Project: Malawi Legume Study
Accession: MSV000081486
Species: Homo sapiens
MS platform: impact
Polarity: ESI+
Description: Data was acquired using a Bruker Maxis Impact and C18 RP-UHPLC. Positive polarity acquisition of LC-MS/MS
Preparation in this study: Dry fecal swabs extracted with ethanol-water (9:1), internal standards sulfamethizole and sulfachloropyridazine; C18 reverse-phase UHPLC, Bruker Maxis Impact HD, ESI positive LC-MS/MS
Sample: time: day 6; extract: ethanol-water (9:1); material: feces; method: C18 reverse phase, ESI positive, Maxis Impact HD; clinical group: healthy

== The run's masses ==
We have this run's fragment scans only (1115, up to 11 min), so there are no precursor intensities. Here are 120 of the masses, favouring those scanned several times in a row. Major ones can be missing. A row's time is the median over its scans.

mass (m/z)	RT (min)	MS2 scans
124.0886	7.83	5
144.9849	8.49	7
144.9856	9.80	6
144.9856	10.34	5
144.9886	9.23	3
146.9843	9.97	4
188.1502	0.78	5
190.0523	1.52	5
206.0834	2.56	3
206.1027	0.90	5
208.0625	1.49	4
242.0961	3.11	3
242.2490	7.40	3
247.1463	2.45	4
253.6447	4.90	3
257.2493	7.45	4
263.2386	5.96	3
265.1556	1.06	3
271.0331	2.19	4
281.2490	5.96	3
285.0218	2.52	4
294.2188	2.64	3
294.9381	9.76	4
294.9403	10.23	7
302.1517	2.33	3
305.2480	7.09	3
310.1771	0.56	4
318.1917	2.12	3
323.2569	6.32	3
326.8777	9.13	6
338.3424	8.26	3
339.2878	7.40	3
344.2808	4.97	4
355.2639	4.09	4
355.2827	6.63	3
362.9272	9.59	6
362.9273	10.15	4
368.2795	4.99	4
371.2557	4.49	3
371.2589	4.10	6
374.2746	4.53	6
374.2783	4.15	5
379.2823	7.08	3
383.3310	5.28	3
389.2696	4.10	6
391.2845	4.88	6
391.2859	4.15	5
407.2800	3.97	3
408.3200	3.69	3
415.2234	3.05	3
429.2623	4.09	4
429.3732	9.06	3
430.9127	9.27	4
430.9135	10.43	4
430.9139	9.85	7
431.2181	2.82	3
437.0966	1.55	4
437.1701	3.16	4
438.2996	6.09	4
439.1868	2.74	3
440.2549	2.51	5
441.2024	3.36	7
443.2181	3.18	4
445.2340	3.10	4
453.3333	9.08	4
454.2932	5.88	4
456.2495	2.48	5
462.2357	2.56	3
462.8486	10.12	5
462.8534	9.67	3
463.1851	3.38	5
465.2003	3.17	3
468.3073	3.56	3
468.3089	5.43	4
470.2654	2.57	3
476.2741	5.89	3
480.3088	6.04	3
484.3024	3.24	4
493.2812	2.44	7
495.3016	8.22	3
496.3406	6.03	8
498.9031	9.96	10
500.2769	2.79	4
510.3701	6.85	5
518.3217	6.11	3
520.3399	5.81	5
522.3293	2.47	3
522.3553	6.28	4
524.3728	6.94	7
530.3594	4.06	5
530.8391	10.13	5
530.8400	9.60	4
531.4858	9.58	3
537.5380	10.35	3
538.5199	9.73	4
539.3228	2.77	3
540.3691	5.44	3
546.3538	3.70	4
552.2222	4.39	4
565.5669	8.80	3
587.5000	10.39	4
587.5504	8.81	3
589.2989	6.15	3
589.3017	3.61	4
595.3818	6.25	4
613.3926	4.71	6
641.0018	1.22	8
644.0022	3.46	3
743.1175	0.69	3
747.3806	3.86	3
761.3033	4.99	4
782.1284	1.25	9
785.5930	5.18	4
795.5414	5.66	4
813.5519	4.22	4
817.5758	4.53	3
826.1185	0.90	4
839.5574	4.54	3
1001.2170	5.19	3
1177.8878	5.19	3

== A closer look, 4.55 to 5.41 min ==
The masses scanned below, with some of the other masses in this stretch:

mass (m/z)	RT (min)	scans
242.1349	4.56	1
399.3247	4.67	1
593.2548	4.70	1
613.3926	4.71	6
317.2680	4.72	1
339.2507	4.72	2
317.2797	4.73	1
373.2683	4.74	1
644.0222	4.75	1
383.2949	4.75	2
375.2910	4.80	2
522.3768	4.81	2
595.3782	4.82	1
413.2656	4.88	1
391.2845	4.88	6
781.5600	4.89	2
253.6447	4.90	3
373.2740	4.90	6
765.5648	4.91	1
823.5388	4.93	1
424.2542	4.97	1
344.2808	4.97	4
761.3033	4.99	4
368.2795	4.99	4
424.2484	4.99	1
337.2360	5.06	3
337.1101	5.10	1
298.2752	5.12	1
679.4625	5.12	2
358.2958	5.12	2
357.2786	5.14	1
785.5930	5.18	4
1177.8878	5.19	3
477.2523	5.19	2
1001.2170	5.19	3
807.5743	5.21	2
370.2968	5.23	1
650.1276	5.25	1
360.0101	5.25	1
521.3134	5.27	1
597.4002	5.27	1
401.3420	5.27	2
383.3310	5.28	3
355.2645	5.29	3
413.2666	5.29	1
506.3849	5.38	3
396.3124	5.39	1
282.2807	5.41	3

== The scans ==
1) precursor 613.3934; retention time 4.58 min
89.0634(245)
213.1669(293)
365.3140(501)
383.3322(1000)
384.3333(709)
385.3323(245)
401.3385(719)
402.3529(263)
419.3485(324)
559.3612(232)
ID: Tentative composition C33H57O10+. This scan alone may not settle the call.

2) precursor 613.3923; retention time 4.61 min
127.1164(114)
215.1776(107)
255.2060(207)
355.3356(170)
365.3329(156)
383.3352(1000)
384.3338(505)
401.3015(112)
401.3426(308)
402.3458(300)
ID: Tentative composition C33H57O10+. Estimated probability 0.58.
Structure candidates for C33H56O10 [M+H]+, most likely first: cholestane-3,7,12,25-tetrol-3-glucuronide, CC(CCCC(C)(C)O)C1CCC2C3C(O)CC4CC(OC5OC(C(=O)O)C(O)C(O)C5O)CCC4(C)C3CC(O)C12C, p=0.39; none of these, p=0.61
Annotated peaks: 215.1776 C16H23+; 355.3356 C26H43+; 383.3352 C27H43O+; 401.3015 C26H41O3+; 401.3426 C27H45O2+

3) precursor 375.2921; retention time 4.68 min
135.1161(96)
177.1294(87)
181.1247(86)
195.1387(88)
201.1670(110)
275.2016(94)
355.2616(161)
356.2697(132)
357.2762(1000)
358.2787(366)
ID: Tentative composition C24H39O3+. Estimated probability 0.84. Class: Steroids and steroid derivatives.
Annotated peaks: 135.1161 C10H15+; 177.1294 C12H17O+; 195.1387 C12H19O2+; 275.2016 C18H27O2+; 357.2762 C24H37O2+ loss of H2O

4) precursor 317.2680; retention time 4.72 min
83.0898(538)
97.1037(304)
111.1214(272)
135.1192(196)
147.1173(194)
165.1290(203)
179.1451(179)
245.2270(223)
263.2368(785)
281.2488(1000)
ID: Composition C18H37O4+; not identified further. This scan alone may not settle the call. Much of the strong signal is not assigned to this ion.

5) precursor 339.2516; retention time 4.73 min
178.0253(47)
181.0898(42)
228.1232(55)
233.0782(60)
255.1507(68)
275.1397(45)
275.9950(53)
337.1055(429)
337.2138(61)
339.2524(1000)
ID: Tentative composition C18H36NaO4+. This scan alone may not settle the call.

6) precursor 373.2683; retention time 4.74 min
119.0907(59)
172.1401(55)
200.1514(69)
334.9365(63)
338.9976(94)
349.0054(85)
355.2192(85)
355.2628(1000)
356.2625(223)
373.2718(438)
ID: Tentative composition C19H37N2O5+. This scan alone may not settle the call. Estimated probability 0.72.
Structure candidates for C19H36N2O5 [M+H]+, most likely first: Lipoxamycin, CC(C)CCCC(=O)CCCCCCC(=O)CCN(O)C(=O)C(N)CO, p=0.25; 2-amino-N-(3,10-dioxohexadecyl)-N,3-dihydroxypropanamide, CCCCCCC(=O)CCCCCCC(=O)CCN(O)C(=O)C(N)CO, p=0.06; none of these, p=0.69
Annotated peaks: 355.2628 C19H35N2O4+ loss of H2O; 373.2718 C19H37N2O5+ precursor

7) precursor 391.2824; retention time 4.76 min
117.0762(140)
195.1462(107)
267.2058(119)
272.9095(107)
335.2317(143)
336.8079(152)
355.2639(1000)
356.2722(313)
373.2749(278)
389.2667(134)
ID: Tentative composition C24H39O4+. Estimated probability 0.66. Class: Steroids and steroid derivatives.
Annotated peaks: 355.2639 C24H35O2+ loss of 2 H2O; 373.2749 C24H37O3+ loss of H2O

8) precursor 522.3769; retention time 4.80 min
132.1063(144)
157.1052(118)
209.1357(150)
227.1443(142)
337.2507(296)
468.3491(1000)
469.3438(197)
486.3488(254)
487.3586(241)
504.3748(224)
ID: C30H52NO6+; most likely C30H51NO6 as [M+H]+. No structure assigned.

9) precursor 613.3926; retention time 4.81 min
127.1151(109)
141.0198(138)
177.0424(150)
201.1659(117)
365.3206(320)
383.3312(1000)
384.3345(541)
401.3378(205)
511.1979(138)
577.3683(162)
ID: Tentatively cholestane-3,7,12,25-tetrol-3-glucuronide, CC(CCCC(C)(C)O)C1CCC2C3C(O)CC4CC(OC5OC(C(=O)O)C(O)C(O)C5O)CCC4(C)C3CC(O)C12C or a related isomer (C33H56O10, [M+H]+). Estimated probability 0.51. Class: Steroids and steroid derivatives.
Structure candidates for C33H56O10 [M+H]+, most likely first: cholestane-3,7,12,25-tetrol-3-glucuronide, CC(CCCC(C)(C)O)C1CCC2C3C(O)CC4CC(OC5OC(C(=O)O)C(O)C(O)C5O)CCC4(C)C3CC(O)C12C, p=0.19; none of these, p=0.81
Annotated peaks: 141.0198 C6H5O4+; 201.1659 C15H21+; 383.3312 C27H43O+; 401.3378 C27H45O2+; 577.3683 C33H53O8+ loss of 2 H2O

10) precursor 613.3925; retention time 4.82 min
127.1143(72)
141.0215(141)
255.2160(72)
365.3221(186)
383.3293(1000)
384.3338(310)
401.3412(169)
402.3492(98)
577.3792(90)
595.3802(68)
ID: Tentatively cholestane-3,7,12,25-tetrol-3-glucuronide, CC(CCCC(C)(C)O)C1CCC2C3C(O)CC4CC(OC5OC(C(=O)O)C(O)C(O)C5O)CCC4(C)C3CC(O)C12C or a related isomer (C33H56O10, [M+H]+). Estimated probability 0.51. Class: Steroids and steroid derivatives.
Structure candidates for C33H56O10 [M+H]+, most likely first: cholestane-3,7,12,25-tetrol-3-glucuronide, CC(CCCC(C)(C)O)C1CCC2C3C(O)CC4CC(OC5OC(C(=O)O)C(O)C(O)C5O)CCC4(C)C3CC(O)C12C, p=0.20; none of these, p=0.80
Annotated peaks: 383.3293 C27H43O+; 401.3412 C27H45O2+; 577.3792 C33H53O8+ loss of 2 H2O; 595.3802 C33H55O9+ loss of H2O

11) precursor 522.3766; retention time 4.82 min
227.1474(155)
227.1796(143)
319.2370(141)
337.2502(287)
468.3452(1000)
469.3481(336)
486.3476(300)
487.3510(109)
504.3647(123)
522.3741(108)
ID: Tentative composition C30H52NO6+. Estimated probability 0.90. Class: Steroids and steroid derivatives.
Structure candidates for C30H51NO6 [M+H]+, most likely first: CC(CCC(=O)NCCCCCC(=O)O)C1CCC2C3C(O)CC4CC(O)CCC4(C)C3CC(O)C12C, p=0.17; CCOC(=O)CCCNC(=O)CCC(C)C1CCC2C3C(O)CC4CC(O)CCC4(C)C3CC(O)C12C, p=0.11; COC(=O)C(NC(=O)CCC(C)C1CCC2C3C(O)CC4CC(O)CCC4(C)C3CC(O)C12C)C(C)C, p=0.05; Ile-CA, CCC(C)C(NC(=O)CCC(C)C1CCC2C3C(O)CC4CC(O)CCC4(C)C3CC(O)C12C)C(=O)O, p=0.04; none of these, p=0.63
Annotated peaks: 227.1796 C17H23+; 468.3452 C30H46NO3+ loss of 3 H2O; 504.3647 C30H50NO5+ loss of H2O; 522.3741 C30H52NO6+ precursor

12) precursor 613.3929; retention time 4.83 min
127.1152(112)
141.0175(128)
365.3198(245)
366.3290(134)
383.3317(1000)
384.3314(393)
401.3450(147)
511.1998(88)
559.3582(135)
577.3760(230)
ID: Tentatively cholestane-3,7,12,25-tetrol-3-glucuronide, CC(CCCC(C)(C)O)C1CCC2C3C(O)CC4CC(OC5OC(C(=O)O)C(O)C(O)C5O)CCC4(C)C3CC(O)C12C or a related isomer (C33H56O10, [M+H]+). Estimated probability 0.51. Class: Steroids and steroid derivatives.
Structure candidates for C33H56O10 [M+H]+, most likely first: cholestane-3,7,12,25-tetrol-3-glucuronide, CC(CCCC(C)(C)O)C1CCC2C3C(O)CC4CC(OC5OC(C(=O)O)C(O)C(O)C5O)CCC4(C)C3CC(O)C12C, p=0.20; none of these, p=0.80
Annotated peaks: 141.0175 C6H5O4+; 383.3317 C27H43O+; 401.3450 C27H45O2+; 559.3582 C33H51O7+ loss of 3 H2O; 577.3760 C33H53O8+ loss of 2 H2O

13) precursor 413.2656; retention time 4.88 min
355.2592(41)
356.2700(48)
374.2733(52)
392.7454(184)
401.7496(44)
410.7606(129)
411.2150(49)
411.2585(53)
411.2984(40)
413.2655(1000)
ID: Tentative composition C24H38NaO4+. This scan alone may not settle the call.

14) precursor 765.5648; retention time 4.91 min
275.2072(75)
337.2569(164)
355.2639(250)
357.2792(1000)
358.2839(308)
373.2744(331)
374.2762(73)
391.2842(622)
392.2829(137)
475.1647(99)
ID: C48H77O7+; most likely C48H76O7 as [M+H]+. No structure assigned. Estimated probability 0.72.
Structure candidates, most likely first: CC(CCC(=O)OC1CCC2(C)C(C1)CC(O)C1C2CCC2(C)C(C(C)CCC(=O)O)CCC12)C1CCC2C3C(=O)CC4CC(O)CCC4(C)C3CCC12C as [M+H]+, p=0.26; CC(CCC(=O)O)C1CCC2C3C(O)CC4CC(OC(=O)CCC(C)C5CCC6C7C(O)CC8CC(O)CCC8(C)C7CC(O)C56C)CCC4(C)C3CCC12C as [M+H-H2O]+, p=0.09; CC(CCC(=O)OC1CCC2(C)C(CCC3C2CC(O)C2(C)C(C(C)CCC(=O)O)CCC32)C1)C1CCC2C3CCC4CC(O)CCC4(C)C3CC(=O)C12C as [M+H]+, p=0.04; CC(CCC(=O)O)C1CCC2C3C(O)CC4CC(OC(=O)CCC(C)C5CCC6C7CCC8CC(O)CCC8(C)C7CC(=O)C56C)CCC4(C)C3CCC12C as [M+H]+ (in silico), p=0.03; none of these, p=0.58
Annotated peaks: 337.2569 C17H37O6+; 355.2639 C24H35O2+; 357.2792 C24H37O2+; 373.2744 C24H37O3+; 391.2842 C24H39O4+

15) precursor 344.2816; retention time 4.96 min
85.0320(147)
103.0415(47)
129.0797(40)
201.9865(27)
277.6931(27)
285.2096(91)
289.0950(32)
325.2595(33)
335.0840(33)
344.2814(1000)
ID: Composition C19H38NO4+; not identified further. This scan alone may not settle the call.

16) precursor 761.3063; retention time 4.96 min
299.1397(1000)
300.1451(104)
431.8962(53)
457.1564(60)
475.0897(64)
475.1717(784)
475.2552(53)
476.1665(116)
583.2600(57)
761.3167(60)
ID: Tentative composition C39H45N4O12+. This scan alone may not settle the call. Estimated probability 0.84.
Structure candidates for C39H44N4O12 [M+H]+, most likely first: Bilirubin glucuronide, C=CC1=C(C)C(=Cc2[nH]c(Cc3[nH]c(C=C4NC(=O)C(C)=C4C=C)c(C)c3CCC(=O)O)c(CCC(=O)OC3OC(C(=O)O)C(O)C(O)C3O)c2C)NC1=O, p=0.17; mono(glucosyluronic acid)bilirubin, C=CC1=C(C)C(=Cc2[nH]c(Cc3[nH]c(C=C4NC(=O)C(C)=C4C=C)c(C)c3CCC(=O)OC3OC(C(=O)O)C(O)C(O)C3O)c(CCC(=O)O)c2C)NC1=O, p=0.10; C=CC1=C(C)C(=Cc2[nH]c(Cc3[nH]c(C=C4NC(=O)C(C)=C4C=C)c(C)c3CCC(=O)O)c(CCC(=O)OC3C(O)OC(C(=O)O)C(O)C3O)c2C)NC1=O, p=0.05; none of these, p=0.68

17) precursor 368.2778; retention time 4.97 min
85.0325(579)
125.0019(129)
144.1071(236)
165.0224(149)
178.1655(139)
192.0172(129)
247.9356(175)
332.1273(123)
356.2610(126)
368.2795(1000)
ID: Tentative composition C21H38NO4+. This scan alone may not settle the call. Much of the strong signal is not assigned to this ion.

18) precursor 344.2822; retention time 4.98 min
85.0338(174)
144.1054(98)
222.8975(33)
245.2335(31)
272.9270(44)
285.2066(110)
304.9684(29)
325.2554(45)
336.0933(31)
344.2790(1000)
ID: Composition C19H38NO4+; not identified further. This scan alone may not settle the call.

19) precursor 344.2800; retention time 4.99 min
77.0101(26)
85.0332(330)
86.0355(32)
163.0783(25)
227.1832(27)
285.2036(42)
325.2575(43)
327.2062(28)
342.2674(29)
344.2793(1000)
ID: Composition C19H38NO4+; not identified further.

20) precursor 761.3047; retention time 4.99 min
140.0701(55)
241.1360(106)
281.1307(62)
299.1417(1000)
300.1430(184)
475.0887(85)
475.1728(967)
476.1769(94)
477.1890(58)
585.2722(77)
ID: Tentative composition C39H45N4O12+. Estimated probability 0.69.
Annotated peaks: 140.0701 C7H10NO2+; 241.1360 C15H17N2O+; 585.2722 C33H37N4O6+

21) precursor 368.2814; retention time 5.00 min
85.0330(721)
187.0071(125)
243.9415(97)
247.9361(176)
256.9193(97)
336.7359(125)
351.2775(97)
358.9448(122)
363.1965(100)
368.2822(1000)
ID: Tentative composition C21H38NO4+. This scan alone may not settle the call. Much of the strong signal is not assigned to this ion.

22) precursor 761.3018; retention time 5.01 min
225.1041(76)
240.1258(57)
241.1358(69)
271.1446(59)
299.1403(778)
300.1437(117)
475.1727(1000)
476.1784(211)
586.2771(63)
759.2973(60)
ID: C39H45N4O12+; most likely C39H44N4O12 as [M+H]+. No structure assigned. Estimated probability 0.84. Class: Tetrapyrroles and derivatives.
Structure candidates for C39H44N4O12 [M+H]+, most likely first: Bilirubin glucuronide, C=CC1=C(C)C(=Cc2[nH]c(Cc3[nH]c(C=C4NC(=O)C(C)=C4C=C)c(C)c3CCC(=O)O)c(CCC(=O)OC3OC(C(=O)O)C(O)C(O)C3O)c2C)NC1=O, p=0.22; mono(glucosyluronic acid)bilirubin, C=CC1=C(C)C(=Cc2[nH]c(Cc3[nH]c(C=C4NC(=O)C(C)=C4C=C)c(C)c3CCC(=O)OC3OC(C(=O)O)C(O)C(O)C3O)c(CCC(=O)O)c2C)NC1=O, p=0.13; C=CC1=C(C)C(=Cc2[nH]c(Cc3[nH]c(C=C4NC(=O)C(C)=C4C=C)c(C)c3CCC(=O)O)c(CCC(=O)OC3C(O)OC(C(=O)O)C(O)C3O)c2C)NC1=O, p=0.12; C=CC1=C(C)C(=Cc2[nH]c(Cc3[nH]c(C=C4NC(=O)C(C)=C4C=C)c(C)c3CCC(=O)OC3C(O)C(O)OC(C(=O)O)C3O)c(CCC(=O)O)c2C)NC1=O, p=0.04; C=CC1=C(C)C(=Cc2[nH]c(Cc3[nH]c(C=C4NC(=O)C(C)=C4C=C)c(C)c3CCC(=O)O)c(CCC(=O)OC3C(O)C(O)OC(C(=O)O)C3O)c2C)NC1=O, p=0.03; none of these, p=0.46
Annotated peaks: 225.1041 C14H13N2O+; 241.1358 C15H17N2O+; 271.1446 C16H19N2O2+

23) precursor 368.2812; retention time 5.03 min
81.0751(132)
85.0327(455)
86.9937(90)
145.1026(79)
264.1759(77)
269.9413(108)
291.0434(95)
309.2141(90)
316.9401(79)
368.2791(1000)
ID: Tentative composition C21H38NO4+. This scan alone may not settle the call.

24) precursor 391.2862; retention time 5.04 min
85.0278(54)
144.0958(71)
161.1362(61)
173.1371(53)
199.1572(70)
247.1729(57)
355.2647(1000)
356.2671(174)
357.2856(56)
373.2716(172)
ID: C24H39O4+; most likely C24H38O4 as [M+H]+. No structure assigned. Estimated probability 0.84.
Annotated peaks: 85.0278 C4H5O2+; 355.2647 C24H35O2+ loss of 2 H2O; 373.2716 C24H37O3+ loss of H2O

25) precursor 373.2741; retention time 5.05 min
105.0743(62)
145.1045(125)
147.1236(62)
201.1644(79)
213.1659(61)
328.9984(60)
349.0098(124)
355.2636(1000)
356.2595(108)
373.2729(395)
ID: Elutes with scan 24, and together they fit one molecule, C24H38O4, as [M+H]+ there and [M+H-H2O]+ here. The ion is then C24H37O3+.
Annotated peaks: 201.1644 C15H21+; 213.1659 C16H21+; 355.2636 C24H35O2+ loss of H2O; 373.2729 C24H37O3+ precursor

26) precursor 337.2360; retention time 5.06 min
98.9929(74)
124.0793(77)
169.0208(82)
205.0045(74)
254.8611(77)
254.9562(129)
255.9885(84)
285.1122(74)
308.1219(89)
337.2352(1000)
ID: Tentative composition C20H33O4+. This scan alone may not settle the call.

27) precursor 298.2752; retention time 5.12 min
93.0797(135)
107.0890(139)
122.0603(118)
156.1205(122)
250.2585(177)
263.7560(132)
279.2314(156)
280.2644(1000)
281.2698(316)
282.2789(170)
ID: Composition C18H36NO2+; not identified further.

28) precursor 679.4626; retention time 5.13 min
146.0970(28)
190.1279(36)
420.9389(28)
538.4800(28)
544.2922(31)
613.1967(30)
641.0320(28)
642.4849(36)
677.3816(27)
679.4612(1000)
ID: Tentative composition C33H68NaO12+. Another ion of the same compound would help confirm this.

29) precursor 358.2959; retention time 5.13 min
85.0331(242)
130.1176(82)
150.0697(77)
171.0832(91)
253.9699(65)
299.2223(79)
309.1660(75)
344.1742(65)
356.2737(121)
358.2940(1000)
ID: Tentative composition C20H40NO4+. This scan alone may not settle the call.

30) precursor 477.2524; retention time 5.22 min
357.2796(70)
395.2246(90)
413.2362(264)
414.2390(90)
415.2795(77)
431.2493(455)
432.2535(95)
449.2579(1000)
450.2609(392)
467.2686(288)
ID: Precursor loses CO to 449.2579, CH2O2 to 431.2493, CH2O2 + H2O to 413.2362. No confident formula. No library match.

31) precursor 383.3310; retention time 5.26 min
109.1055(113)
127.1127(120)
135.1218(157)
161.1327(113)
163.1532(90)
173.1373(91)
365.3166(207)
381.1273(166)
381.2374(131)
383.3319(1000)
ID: Tentative composition C27H43O+.

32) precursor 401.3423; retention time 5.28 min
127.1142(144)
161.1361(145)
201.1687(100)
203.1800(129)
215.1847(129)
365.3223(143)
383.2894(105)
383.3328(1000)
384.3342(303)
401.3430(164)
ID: C27H45O2+; most likely C27H44O2 as [M+H]+. No structure assigned. Estimated probability 0.74. Class: Steroids and steroid derivatives.
Structure candidates, most likely first: 7alpha,25-dihydroxycholesterol, CC(CCCC(C)(C)O)C1CCC2C3C(O)C=C4CC(O)CCC4(C)C3CCC12C as [M+H-H2O]+, p=0.04; alfacalcidol, C=C1C(=CC=C2CCCC3(C)C2CCC3C(C)CCCC(C)C)CC(O)CC1O as [M+H]+, p=0.03; 3beta-hydroxy-5-cholesten-26-al, CC(C=O)CCCC(C)C1CCC2C3CC=C4CC(O)CCC4(C)C3CCC12C as [M+H]+, p=0.03; none of these, p=0.90
Annotated peaks: 203.1800 C15H23+; 365.3223 C27H41+ loss of 2 H2O; 383.3328 C27H43O+ loss of H2O; 401.3430 C27H45O2+ precursor

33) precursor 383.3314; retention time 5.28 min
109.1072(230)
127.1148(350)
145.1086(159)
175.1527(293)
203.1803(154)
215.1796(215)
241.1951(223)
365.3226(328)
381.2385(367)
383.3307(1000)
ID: Tentative composition C27H43O+. Much of the strong signal is not assigned to this ion.

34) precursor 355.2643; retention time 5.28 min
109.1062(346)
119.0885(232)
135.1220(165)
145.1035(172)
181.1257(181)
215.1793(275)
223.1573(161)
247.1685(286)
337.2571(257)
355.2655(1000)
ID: Tentative composition C24H35O2+. Much of the strong signal is not assigned to this ion.

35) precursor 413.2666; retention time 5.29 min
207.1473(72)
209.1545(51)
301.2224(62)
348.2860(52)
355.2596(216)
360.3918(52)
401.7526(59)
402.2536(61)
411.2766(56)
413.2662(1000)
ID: Tentative composition C24H38NaO4+. This scan alone may not settle the call.

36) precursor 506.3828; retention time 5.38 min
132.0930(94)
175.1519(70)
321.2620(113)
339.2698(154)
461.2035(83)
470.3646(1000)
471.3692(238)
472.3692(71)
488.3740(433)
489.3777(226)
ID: C30H52NO5+; most likely C30H51NO5 as [M+H]+. No structure assigned. Estimated probability 0.77. Class: Steroids and steroid derivatives.
Structure candidates for C30H51NO5 [M+H]+, most likely first: leucinodeoxycholic acid, CC(C)CC(NC(=O)CCC(C)C1CCC2C3CCC4CC(O)CCC4(C)C3CC(O)C12C)C(=O)O, p=0.07; CC(C)C(NCC(=O)CCC(C)C1CCC2C3CC(O)C4CC(O)CCC4(C)C3CCC12C)C(=O)O, p=0.04; COC(=O)C(NC(=O)CCC(C)C1CCC2C3C(O)CC4CC(O)CCC4(C)C3CCC12C)C(C)C, p=0.03; none of these, p=0.86
Annotated peaks: 321.2620 C17H37O5+; 470.3646 C30H48NO3+ loss of 2 H2O; 488.3740 C30H50NO4+ loss of H2O

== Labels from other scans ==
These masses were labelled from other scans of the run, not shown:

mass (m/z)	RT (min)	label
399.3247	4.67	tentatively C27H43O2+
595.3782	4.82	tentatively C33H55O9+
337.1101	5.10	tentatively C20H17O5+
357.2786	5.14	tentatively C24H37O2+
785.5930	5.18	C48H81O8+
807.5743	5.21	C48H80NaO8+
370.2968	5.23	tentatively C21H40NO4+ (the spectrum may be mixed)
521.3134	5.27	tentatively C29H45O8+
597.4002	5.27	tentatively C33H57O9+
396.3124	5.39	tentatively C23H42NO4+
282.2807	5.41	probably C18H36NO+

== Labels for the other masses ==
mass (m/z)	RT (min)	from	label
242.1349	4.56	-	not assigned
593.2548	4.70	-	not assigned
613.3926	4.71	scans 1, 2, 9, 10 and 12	tentatively cholestane-3,7,12,25-tetrol-3-glucuronide or an isomer, C33H56O10 [M+H]+
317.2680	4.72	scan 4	probably C18H37O4+ (the spectrum may be mixed)
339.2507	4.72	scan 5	tentatively C18H36NaO4+
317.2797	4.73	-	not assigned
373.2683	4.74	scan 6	tentatively C19H37N2O5+
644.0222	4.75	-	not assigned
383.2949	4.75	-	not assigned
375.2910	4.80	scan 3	tentatively C24H39O3+
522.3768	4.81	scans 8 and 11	probably C30H51NO6 [M+H]+
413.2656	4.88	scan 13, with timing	probably [M+Na]+ of the molecule that gives 391.2845 (C24H38O4)
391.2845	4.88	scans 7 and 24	probably C24H38O4 [M+H]+
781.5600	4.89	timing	probably [2M+H]+ of the molecule that gives 391.2845 (C24H38O4)
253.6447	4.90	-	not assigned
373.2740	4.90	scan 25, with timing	probably [M+H-H2O]+ of the molecule that gives 391.2845 (C24H38O4)
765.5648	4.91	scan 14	probably C48H76O7 [M+H]+
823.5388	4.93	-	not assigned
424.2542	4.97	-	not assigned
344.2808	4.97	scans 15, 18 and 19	probably C19H38NO4+
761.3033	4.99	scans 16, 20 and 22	probably C39H44N4O12 [M+H]+
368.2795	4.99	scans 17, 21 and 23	tentatively C21H38NO4+ (the spectrum may be mixed)
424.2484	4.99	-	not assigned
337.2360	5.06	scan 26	tentatively C20H33O4+
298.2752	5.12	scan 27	probably C18H36NO2+
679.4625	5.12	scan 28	tentatively C33H68NaO12+
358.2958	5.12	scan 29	tentatively C20H40NO4+
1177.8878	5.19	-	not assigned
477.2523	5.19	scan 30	not assigned
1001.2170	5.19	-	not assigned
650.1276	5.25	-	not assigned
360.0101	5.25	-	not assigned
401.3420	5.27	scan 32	probably C27H44O2 [M+H]+
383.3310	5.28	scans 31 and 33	tentatively C27H43O+
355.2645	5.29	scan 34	tentatively C24H35O2+ (the spectrum may be mixed)
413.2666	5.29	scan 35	tentatively C24H38NaO4+
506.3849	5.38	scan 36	probably C30H51NO5 [M+H]+

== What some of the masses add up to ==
- At 4.88 min, 4 masses probably come from one molecule, C24H38O4: 391.2845 [M+H]+, 413.2656 [M+Na]+, 373.2740 [M+H-H2O]+ and 781.5600 [2M+H]+.